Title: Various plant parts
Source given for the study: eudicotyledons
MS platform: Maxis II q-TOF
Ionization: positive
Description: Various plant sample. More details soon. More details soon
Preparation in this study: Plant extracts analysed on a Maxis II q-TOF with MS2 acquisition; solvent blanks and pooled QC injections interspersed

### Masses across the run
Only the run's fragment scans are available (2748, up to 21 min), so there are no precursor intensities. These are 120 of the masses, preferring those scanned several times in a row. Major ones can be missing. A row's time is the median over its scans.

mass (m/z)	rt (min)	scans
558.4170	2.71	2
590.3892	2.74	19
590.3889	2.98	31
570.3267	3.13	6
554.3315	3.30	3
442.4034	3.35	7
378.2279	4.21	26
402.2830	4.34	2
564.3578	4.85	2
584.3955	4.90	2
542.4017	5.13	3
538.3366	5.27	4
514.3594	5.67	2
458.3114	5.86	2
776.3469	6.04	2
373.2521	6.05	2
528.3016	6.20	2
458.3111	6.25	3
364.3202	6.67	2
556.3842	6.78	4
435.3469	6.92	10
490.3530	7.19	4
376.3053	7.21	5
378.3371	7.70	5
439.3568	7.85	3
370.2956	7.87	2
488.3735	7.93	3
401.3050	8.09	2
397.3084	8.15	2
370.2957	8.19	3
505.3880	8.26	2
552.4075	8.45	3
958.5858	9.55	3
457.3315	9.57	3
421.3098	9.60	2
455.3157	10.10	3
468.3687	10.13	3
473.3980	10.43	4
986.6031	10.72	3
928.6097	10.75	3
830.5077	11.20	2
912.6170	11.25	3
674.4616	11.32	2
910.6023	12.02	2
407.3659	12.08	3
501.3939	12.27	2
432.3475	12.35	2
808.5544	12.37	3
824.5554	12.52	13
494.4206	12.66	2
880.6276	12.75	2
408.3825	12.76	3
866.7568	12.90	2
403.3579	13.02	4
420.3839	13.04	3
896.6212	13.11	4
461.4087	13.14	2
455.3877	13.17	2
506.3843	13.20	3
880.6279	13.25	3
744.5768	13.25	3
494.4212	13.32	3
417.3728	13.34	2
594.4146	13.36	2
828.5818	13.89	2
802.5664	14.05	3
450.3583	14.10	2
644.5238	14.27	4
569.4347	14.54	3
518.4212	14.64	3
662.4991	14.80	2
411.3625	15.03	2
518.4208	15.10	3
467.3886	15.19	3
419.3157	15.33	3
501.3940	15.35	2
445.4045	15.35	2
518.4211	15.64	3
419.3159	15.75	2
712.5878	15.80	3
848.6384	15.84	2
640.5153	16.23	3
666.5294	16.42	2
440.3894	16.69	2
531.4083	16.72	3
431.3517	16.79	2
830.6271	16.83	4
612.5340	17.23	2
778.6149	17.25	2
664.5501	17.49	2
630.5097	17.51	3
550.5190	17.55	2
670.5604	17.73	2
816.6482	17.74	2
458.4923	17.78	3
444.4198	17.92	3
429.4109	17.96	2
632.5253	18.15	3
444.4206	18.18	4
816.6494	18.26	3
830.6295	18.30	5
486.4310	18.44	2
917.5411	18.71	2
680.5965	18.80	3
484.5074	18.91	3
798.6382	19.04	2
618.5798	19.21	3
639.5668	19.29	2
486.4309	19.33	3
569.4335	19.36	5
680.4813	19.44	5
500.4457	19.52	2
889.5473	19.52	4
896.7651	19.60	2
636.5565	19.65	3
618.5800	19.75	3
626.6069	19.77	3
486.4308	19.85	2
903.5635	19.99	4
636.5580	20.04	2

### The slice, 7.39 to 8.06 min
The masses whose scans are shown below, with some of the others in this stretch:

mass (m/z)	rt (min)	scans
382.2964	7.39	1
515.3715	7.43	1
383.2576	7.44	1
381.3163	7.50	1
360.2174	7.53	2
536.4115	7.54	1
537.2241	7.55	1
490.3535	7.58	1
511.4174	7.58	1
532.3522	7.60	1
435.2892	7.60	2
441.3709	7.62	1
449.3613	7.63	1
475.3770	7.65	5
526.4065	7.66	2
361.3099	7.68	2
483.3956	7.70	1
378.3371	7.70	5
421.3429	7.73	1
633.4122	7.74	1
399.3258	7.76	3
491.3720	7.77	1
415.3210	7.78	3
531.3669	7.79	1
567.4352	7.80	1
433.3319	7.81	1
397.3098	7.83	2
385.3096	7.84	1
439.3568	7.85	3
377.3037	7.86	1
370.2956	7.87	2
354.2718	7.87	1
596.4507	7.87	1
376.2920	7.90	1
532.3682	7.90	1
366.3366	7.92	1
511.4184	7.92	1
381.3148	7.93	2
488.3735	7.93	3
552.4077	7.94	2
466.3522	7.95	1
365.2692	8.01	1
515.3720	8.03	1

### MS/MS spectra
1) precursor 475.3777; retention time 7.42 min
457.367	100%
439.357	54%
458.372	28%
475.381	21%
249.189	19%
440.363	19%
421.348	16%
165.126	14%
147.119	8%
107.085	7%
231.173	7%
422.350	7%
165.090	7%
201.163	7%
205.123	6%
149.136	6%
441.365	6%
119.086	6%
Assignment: Likely formula C30H50O4 ([M+H]+, ion C30H51O4+). (p = 0.79).
Peak assignments:
  107.085 C8H11+
  119.086 C9H11+
  201.163 C15H21+
  205.123 C13H17O2+
  421.348 C30H45O+ loss of 3 H2O
  439.357 C30H47O2+ loss of 2 H2O
  457.367 C30H49O3+ loss of H2O
  475.381 C30H51O4+ (precursor)
Ranked candidates for C30H50O4 [M+H]+:
  Soyasapogenol A, CC1(C)CC2C3=CCC4C5(C)CCC(O)C(C)(CO)C5CCC4(C)C3(C)CCC2(C)C(O)C1O (0.18)
  other (0.82)

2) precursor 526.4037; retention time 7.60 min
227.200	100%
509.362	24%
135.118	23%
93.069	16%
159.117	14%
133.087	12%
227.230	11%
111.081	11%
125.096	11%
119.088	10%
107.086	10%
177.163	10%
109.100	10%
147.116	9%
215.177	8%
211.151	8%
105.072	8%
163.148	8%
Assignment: Small ions: 125.096 C8H13O+, 111.081 C7H11O+, 107.086 C8H11+.

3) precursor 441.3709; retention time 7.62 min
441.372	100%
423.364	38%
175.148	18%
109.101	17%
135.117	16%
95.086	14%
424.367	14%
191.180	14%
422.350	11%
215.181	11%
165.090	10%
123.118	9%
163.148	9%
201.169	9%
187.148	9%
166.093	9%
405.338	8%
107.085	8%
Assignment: Composition C30H49O2+; not identified further. (p = 0.99).
Peak assignments:
  95.086 C7H11+
  107.085 C8H11+
  109.101 C8H13+
  165.090 C10H13O2+
  187.148 C14H19+
  191.180 C14H23+
  423.364 C30H47O+ loss of H2O
  441.372 C30H49O2+ (precursor)

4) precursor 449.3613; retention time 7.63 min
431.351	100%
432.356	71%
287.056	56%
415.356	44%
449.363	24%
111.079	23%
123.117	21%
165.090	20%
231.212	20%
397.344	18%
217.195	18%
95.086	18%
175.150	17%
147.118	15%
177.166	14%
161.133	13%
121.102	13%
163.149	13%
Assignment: Best ion formula, uncertain: C28H49O4+.

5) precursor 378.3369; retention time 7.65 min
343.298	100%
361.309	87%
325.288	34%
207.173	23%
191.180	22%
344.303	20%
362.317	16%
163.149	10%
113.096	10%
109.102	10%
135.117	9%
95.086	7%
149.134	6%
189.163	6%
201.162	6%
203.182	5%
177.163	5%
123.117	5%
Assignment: Likely formula C24H40O2 ([M+NH4]+, ion C24H44NO2+). (p = 0.97).
Peak assignments:
  95.086 C7H11+
  109.102 C8H13+
  113.096 C7H13O+
  189.163 C14H21+
  191.180 C14H23+
  207.173 C14H23O+
  325.288 C24H37+ loss of 2 H2O + NH3
  343.298 C24H39O+ loss of H2O + NH3
  361.309 C24H41O2+ loss of NH3
  362.317 C24H42O2+•
Ranked candidates for C24H40O2 [M+NH4]+:
  Aglaiabbreviatin C, CC(=O)C1CCC2(C)C1CCC1C3(C)CCC(O)C(C)(C)C3CCC12C (0.14)
  other (0.86)

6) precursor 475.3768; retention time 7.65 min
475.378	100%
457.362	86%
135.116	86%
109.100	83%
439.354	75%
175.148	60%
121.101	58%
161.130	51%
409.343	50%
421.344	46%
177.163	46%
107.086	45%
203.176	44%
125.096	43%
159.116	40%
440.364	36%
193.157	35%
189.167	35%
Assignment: Composition C30H51O4+; not identified further. This ion alone may not settle the call.

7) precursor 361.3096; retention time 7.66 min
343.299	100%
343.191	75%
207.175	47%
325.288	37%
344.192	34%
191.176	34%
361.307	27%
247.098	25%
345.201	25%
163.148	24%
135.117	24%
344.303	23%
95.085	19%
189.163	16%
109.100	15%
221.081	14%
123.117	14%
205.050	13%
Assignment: Elutes with scan 5, and together they fit one molecule, C24H40O2, as [M+NH4]+ there and [M+H]+ here. The ion is then C24H41O2+.
Peak assignments:
  95.085 C7H11+
  109.100 C8H13+
  189.163 C14H21+
  207.175 C14H23O+
  325.288 C24H37+ loss of 2 H2O
  343.299 C24H39O+ loss of H2O
  361.307 C24H41O2+ (precursor)

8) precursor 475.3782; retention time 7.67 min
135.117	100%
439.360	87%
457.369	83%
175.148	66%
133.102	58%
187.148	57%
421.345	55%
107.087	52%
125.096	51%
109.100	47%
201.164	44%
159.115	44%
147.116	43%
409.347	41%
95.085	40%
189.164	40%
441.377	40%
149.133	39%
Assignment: Mass differences fit H2O to 457.369, 3 H2O to 421.345. Small ions: 95.085 C7H11+.

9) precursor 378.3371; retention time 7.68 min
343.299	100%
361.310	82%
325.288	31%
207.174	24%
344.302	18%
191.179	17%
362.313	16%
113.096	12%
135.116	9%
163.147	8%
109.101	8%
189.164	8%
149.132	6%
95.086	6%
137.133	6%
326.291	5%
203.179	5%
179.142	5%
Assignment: Likely formula C24H40O2 ([M+NH4]+, ion C24H44NO2+). (p = 0.97).
Peak assignments:
  95.086 C7H11+
  109.101 C8H13+
  113.096 C7H13O+
  137.133 C10H17+
  179.142 C12H19O+
  189.164 C14H21+
  191.179 C14H23+
  207.174 C14H23O+
  325.288 C24H37+ loss of 2 H2O + NH3
  343.299 C24H39O+ loss of H2O + NH3
  361.310 C24H41O2+ loss of NH3
Ranked candidates for C24H40O2 [M+NH4]+:
  Aglaiabbreviatin C, CC(=O)C1CCC2(C)C1CCC1C3(C)CCC(O)C(C)(C)C3CCC12C (0.14)
  other (0.86)

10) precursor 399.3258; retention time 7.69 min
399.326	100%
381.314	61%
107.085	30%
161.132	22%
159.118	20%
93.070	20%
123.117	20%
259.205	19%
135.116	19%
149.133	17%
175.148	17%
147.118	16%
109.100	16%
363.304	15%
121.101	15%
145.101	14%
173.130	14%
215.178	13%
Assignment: Composition C27H43O2+; not identified further. (p = 1.00).
Peak assignments:
  93.070 C7H9+
  107.085 C8H11+
  145.101 C11H13+
  259.205 C18H27O+
  363.304 C27H39+ loss of 2 H2O
  381.314 C27H41O+ loss of H2O
  399.326 C27H43O2+ (precursor)

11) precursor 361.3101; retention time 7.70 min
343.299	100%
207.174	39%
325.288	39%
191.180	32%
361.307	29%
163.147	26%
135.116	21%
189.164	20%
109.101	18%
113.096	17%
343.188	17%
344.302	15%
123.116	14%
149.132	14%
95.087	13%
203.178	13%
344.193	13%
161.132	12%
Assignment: Comes out with scan 5, and the two masses fit one molecule, C24H40O2, as [M+NH4]+ there and [M+H]+ here. That would make the ion C24H41O2+.
Peak assignments:
  109.101 C8H13+
  113.096 C7H13O+
  189.164 C14H21+
  191.180 C14H23+
  207.174 C14H23O+
  325.288 C24H37+ loss of 2 H2O
  343.299 C24H39O+ loss of H2O
  361.307 C24H41O2+ (precursor)

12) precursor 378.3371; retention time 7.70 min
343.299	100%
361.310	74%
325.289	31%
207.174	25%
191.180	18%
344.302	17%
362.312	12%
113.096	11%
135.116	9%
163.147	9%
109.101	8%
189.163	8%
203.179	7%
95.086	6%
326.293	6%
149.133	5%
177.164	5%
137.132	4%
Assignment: Likely formula C24H40O2 ([M+NH4]+, ion C24H44NO2+). (p = 0.97). Likely class: Steroids and steroid derivatives.
Peak assignments:
  95.086 C7H11+
  109.101 C8H13+
  113.096 C7H13O+
  137.132 C10H17+
  177.164 C13H21+
  189.163 C14H21+
  191.180 C14H23+
  207.174 C14H23O+
  325.289 C24H37+ loss of 2 H2O + NH3
  343.299 C24H39O+ loss of H2O + NH3
  361.310 C24H41O2+ loss of NH3
Ranked candidates for C24H40O2 [M+NH4]+:
  Aglaiabbreviatin C, CC(=O)C1CCC2(C)C1CCC1C3(C)CCC(O)C(C)(C)C3CCC12C (0.14)
  other (0.86)

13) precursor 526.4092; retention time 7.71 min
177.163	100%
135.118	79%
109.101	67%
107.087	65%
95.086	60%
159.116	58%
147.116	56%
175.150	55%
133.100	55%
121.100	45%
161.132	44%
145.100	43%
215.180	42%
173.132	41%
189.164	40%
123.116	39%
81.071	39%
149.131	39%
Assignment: Likely formula C30H52O6 ([M+NH4]+, ion C30H56NO6+). (p = 0.78).
Peak assignments:
  95.086 C7H11+
  109.101 C8H13+
  145.100 C11H13+
  173.132 C13H17+
  177.163 C13H21+
  189.164 C14H21+
  215.180 C16H23+

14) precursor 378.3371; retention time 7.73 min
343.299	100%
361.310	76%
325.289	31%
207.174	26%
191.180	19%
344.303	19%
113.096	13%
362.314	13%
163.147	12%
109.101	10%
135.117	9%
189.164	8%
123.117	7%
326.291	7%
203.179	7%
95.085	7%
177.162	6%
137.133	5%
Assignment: Likely formula C24H40O2 ([M+NH4]+, ion C24H44NO2+). (p = 0.97). Likely class: Steroids and steroid derivatives.
Peak assignments:
  95.085 C7H11+
  109.101 C8H13+
  113.096 C7H13O+
  137.133 C10H17+
  189.164 C14H21+
  191.180 C14H23+
  207.174 C14H23O+
  325.289 C24H37+ loss of 2 H2O + NH3
  343.299 C24H39O+ loss of H2O + NH3
  361.310 C24H41O2+ loss of NH3
Ranked candidates for C24H40O2 [M+NH4]+:
  Aglaiabbreviatin C, CC(=O)C1CCC2(C)C1CCC1C3(C)CCC(O)C(C)(C)C3CCC12C (0.14)
  other (0.86)

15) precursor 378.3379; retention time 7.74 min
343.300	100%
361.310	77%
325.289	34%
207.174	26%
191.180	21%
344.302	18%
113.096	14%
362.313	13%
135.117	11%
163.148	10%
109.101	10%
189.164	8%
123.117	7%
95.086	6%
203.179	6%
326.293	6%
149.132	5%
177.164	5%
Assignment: Likely formula C24H40O2 ([M+NH4]+, ion C24H44NO2+). (p = 0.97).
Peak assignments:
  95.086 C7H11+
  109.101 C8H13+
  113.096 C7H13O+
  177.164 C13H21+
  189.164 C14H21+
  191.180 C14H23+
  207.174 C14H23O+
  325.289 C24H37+ loss of 2 H2O + NH3
  343.300 C24H39O+ loss of H2O + NH3
  361.310 C24H41O2+ loss of NH3
Ranked candidates for C24H40O2 [M+NH4]+:
  Aglaiabbreviatin C, CC(=O)C1CCC2(C)C1CCC1C3(C)CCC(O)C(C)(C)C3CCC12C (0.14)
  other (0.86)

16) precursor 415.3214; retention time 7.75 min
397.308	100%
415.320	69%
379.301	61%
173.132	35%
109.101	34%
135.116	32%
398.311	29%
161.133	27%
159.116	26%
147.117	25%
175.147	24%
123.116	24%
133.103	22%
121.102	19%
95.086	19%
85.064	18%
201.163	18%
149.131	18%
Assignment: Composition C27H43O3+; not identified further. (p = 0.99).
Peak assignments:
  85.064 C5H9O+
  95.086 C7H11+
  109.101 C8H13+
  173.132 C13H17+
  201.163 C15H21+
  379.301 C27H39O+ loss of 2 H2O
  415.320 C27H43O3+ (precursor)

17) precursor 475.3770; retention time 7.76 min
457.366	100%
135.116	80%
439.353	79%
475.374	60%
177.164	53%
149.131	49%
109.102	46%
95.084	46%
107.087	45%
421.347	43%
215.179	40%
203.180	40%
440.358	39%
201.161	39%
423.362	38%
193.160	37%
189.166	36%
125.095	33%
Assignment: Mass differences fit H2O to 457.366, 3 H2O to 421.347.

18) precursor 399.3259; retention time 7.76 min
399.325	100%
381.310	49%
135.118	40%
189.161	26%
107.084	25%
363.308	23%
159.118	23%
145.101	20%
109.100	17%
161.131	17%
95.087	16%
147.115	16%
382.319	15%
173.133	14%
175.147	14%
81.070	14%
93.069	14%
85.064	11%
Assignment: Composition C27H43O2+; not identified further.

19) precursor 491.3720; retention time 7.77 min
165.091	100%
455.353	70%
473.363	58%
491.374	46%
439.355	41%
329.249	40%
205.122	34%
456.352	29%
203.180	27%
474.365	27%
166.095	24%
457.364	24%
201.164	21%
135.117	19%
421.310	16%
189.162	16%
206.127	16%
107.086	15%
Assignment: Composition C30H51O5+; not identified further. (p = 0.98).
Peak assignments:
  107.086 C8H11+
  165.091 C10H13O2+
  201.164 C15H21+
  205.122 C13H17O2+
  329.249 C22H33O2+
  421.310 C29H41O2+
  455.353 C30H47O3+ loss of 2 H2O
  473.363 C30H49O4+ loss of H2O
  491.374 C30H51O5+ (precursor)

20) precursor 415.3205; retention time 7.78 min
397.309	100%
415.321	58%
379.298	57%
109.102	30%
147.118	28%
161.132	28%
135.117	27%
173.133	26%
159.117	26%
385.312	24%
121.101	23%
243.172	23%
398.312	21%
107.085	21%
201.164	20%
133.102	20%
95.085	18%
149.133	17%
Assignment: Level 3: related to the [M+H-H2O]+ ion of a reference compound, CC(CCC(=O)O)C1CCC2C3CC(=O)C4CC(O)CCC4(C)C3CCC12C, with +C3H6 (+42.0470 Da). Ion formula C27H43O3+. The link is tentative.
Peak assignments:
  95.085 C7H11+
  107.085 C8H11+
  109.102 C8H13+
  173.133 C13H17+
  201.164 C15H21+
  379.298 C27H39O+ loss of 2 H2O
  397.309 C27H41O2+ loss of H2O
  415.321 C27H43O3+ (precursor)

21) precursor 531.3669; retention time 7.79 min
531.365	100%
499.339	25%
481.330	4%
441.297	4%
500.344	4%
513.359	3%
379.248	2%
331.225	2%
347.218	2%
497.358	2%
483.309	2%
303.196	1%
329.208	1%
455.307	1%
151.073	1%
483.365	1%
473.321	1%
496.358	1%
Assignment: Best ion formula, uncertain: C30H52NaO6+. This ion alone may not settle the call. (p = 0.66).
Peak assignments:
  303.196 C19H27O3+
  329.208 C19H30NaO3+
  331.225 C19H32NaO3+
  347.218 C19H32NaO4+
  379.248 C22H35O5+
  441.297 C26H42NaO4+ loss of C4H10O2
  499.339 C29H48NaO5+ loss of CH4O
  531.365 C30H52NaO6+ (precursor)

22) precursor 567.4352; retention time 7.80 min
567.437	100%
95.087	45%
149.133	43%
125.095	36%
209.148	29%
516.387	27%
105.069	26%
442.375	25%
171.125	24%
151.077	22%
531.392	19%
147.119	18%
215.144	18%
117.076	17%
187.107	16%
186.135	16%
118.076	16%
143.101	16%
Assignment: Small ions: 105.069 C8H9+.

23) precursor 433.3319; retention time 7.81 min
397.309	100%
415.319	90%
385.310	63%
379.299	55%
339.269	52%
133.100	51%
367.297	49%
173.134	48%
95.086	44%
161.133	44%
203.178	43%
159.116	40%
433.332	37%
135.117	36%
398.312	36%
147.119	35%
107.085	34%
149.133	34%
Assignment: Composition C27H45O4+; not identified further. (p = 1.00).
Peak assignments:
  95.086 C7H11+
  107.085 C8H11+
  339.269 C24H35O+
  379.299 C27H39O+ loss of 3 H2O
  385.310 C26H41O2+ loss of CH4O2
  397.309 C27H41O2+ loss of 2 H2O
  415.319 C27H43O3+ loss of H2O
  433.332 C27H45O4+ (precursor)

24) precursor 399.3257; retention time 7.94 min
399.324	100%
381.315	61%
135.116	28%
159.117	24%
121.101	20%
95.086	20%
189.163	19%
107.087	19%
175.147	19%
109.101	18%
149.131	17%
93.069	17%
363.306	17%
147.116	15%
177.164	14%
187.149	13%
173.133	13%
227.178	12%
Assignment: Composition C27H43O2+; not identified further. (p = 0.99).
Peak assignments:
  93.069 C7H9+
  95.086 C7H11+
  109.101 C8H13+
  173.133 C13H17+
  177.164 C13H21+
  187.149 C14H19+
  189.163 C14H21+
  363.306 C27H39+ loss of 2 H2O
  381.315 C27H41O+ loss of H2O
  399.324 C27H43O2+ (precursor)

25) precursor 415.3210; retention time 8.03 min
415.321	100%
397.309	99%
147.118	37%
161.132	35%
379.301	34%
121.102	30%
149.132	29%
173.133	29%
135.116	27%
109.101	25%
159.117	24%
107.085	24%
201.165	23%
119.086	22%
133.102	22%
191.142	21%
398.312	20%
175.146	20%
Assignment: Composition C27H43O3+; not identified further. (p = 1.00).
Peak assignments:
  107.085 C8H11+
  109.101 C8H13+
  119.086 C9H11+
  173.133 C13H17+
  379.301 C27H39O+ loss of 2 H2O
  397.309 C27H41O2+ loss of H2O
  415.321 C27H43O3+ (precursor)

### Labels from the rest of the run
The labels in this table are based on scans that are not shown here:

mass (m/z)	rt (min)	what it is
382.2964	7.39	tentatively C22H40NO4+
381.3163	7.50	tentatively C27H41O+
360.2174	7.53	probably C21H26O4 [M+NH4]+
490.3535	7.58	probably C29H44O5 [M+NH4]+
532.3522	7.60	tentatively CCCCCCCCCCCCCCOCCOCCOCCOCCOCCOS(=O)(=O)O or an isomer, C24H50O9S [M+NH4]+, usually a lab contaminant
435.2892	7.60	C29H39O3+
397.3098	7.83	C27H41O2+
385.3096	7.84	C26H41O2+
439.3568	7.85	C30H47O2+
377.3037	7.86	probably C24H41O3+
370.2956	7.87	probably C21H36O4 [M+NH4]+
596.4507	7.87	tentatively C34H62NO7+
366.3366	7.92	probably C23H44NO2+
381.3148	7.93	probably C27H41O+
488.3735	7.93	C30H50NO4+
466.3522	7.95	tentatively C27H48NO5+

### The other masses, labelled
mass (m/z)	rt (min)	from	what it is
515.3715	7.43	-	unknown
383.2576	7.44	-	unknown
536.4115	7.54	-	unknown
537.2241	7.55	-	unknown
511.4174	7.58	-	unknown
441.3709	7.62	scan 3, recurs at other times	C30H49O2+ (perhaps background, or a peak's tail)
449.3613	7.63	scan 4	tentatively C28H49O4+
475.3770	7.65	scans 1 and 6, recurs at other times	probably C30H50O4 [M+H]+ (perhaps background, or a peak's tail)
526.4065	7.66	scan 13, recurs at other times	probably C30H52O6 [M+NH4]+ (perhaps background, or a peak's tail)
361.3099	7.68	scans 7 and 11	probably C24H40O2 [M+H]+
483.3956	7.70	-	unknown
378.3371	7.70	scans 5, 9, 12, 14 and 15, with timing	probably [M+NH4]+ of the molecule that gives 361.3099 (C24H40O2)
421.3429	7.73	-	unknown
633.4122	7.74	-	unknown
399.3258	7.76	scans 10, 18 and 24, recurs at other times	C27H43O2+ (perhaps background, or a peak's tail)
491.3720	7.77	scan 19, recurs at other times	C30H51O5+ (perhaps background, or a peak's tail)
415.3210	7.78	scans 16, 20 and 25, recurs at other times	C27H43O3+ (perhaps background, or a peak's tail)
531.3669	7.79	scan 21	tentatively C30H52NaO6+
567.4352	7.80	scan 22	unknown
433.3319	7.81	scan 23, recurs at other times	C27H45O4+ (perhaps background, or a peak's tail)
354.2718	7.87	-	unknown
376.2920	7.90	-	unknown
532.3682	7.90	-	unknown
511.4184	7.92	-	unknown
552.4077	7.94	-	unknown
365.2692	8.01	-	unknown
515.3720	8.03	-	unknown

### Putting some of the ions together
- At 7.68 min, 2 masses probably come from one molecule, C24H40O2: 361.3099 [M+H]+ and 378.3371 [M+NH4]+.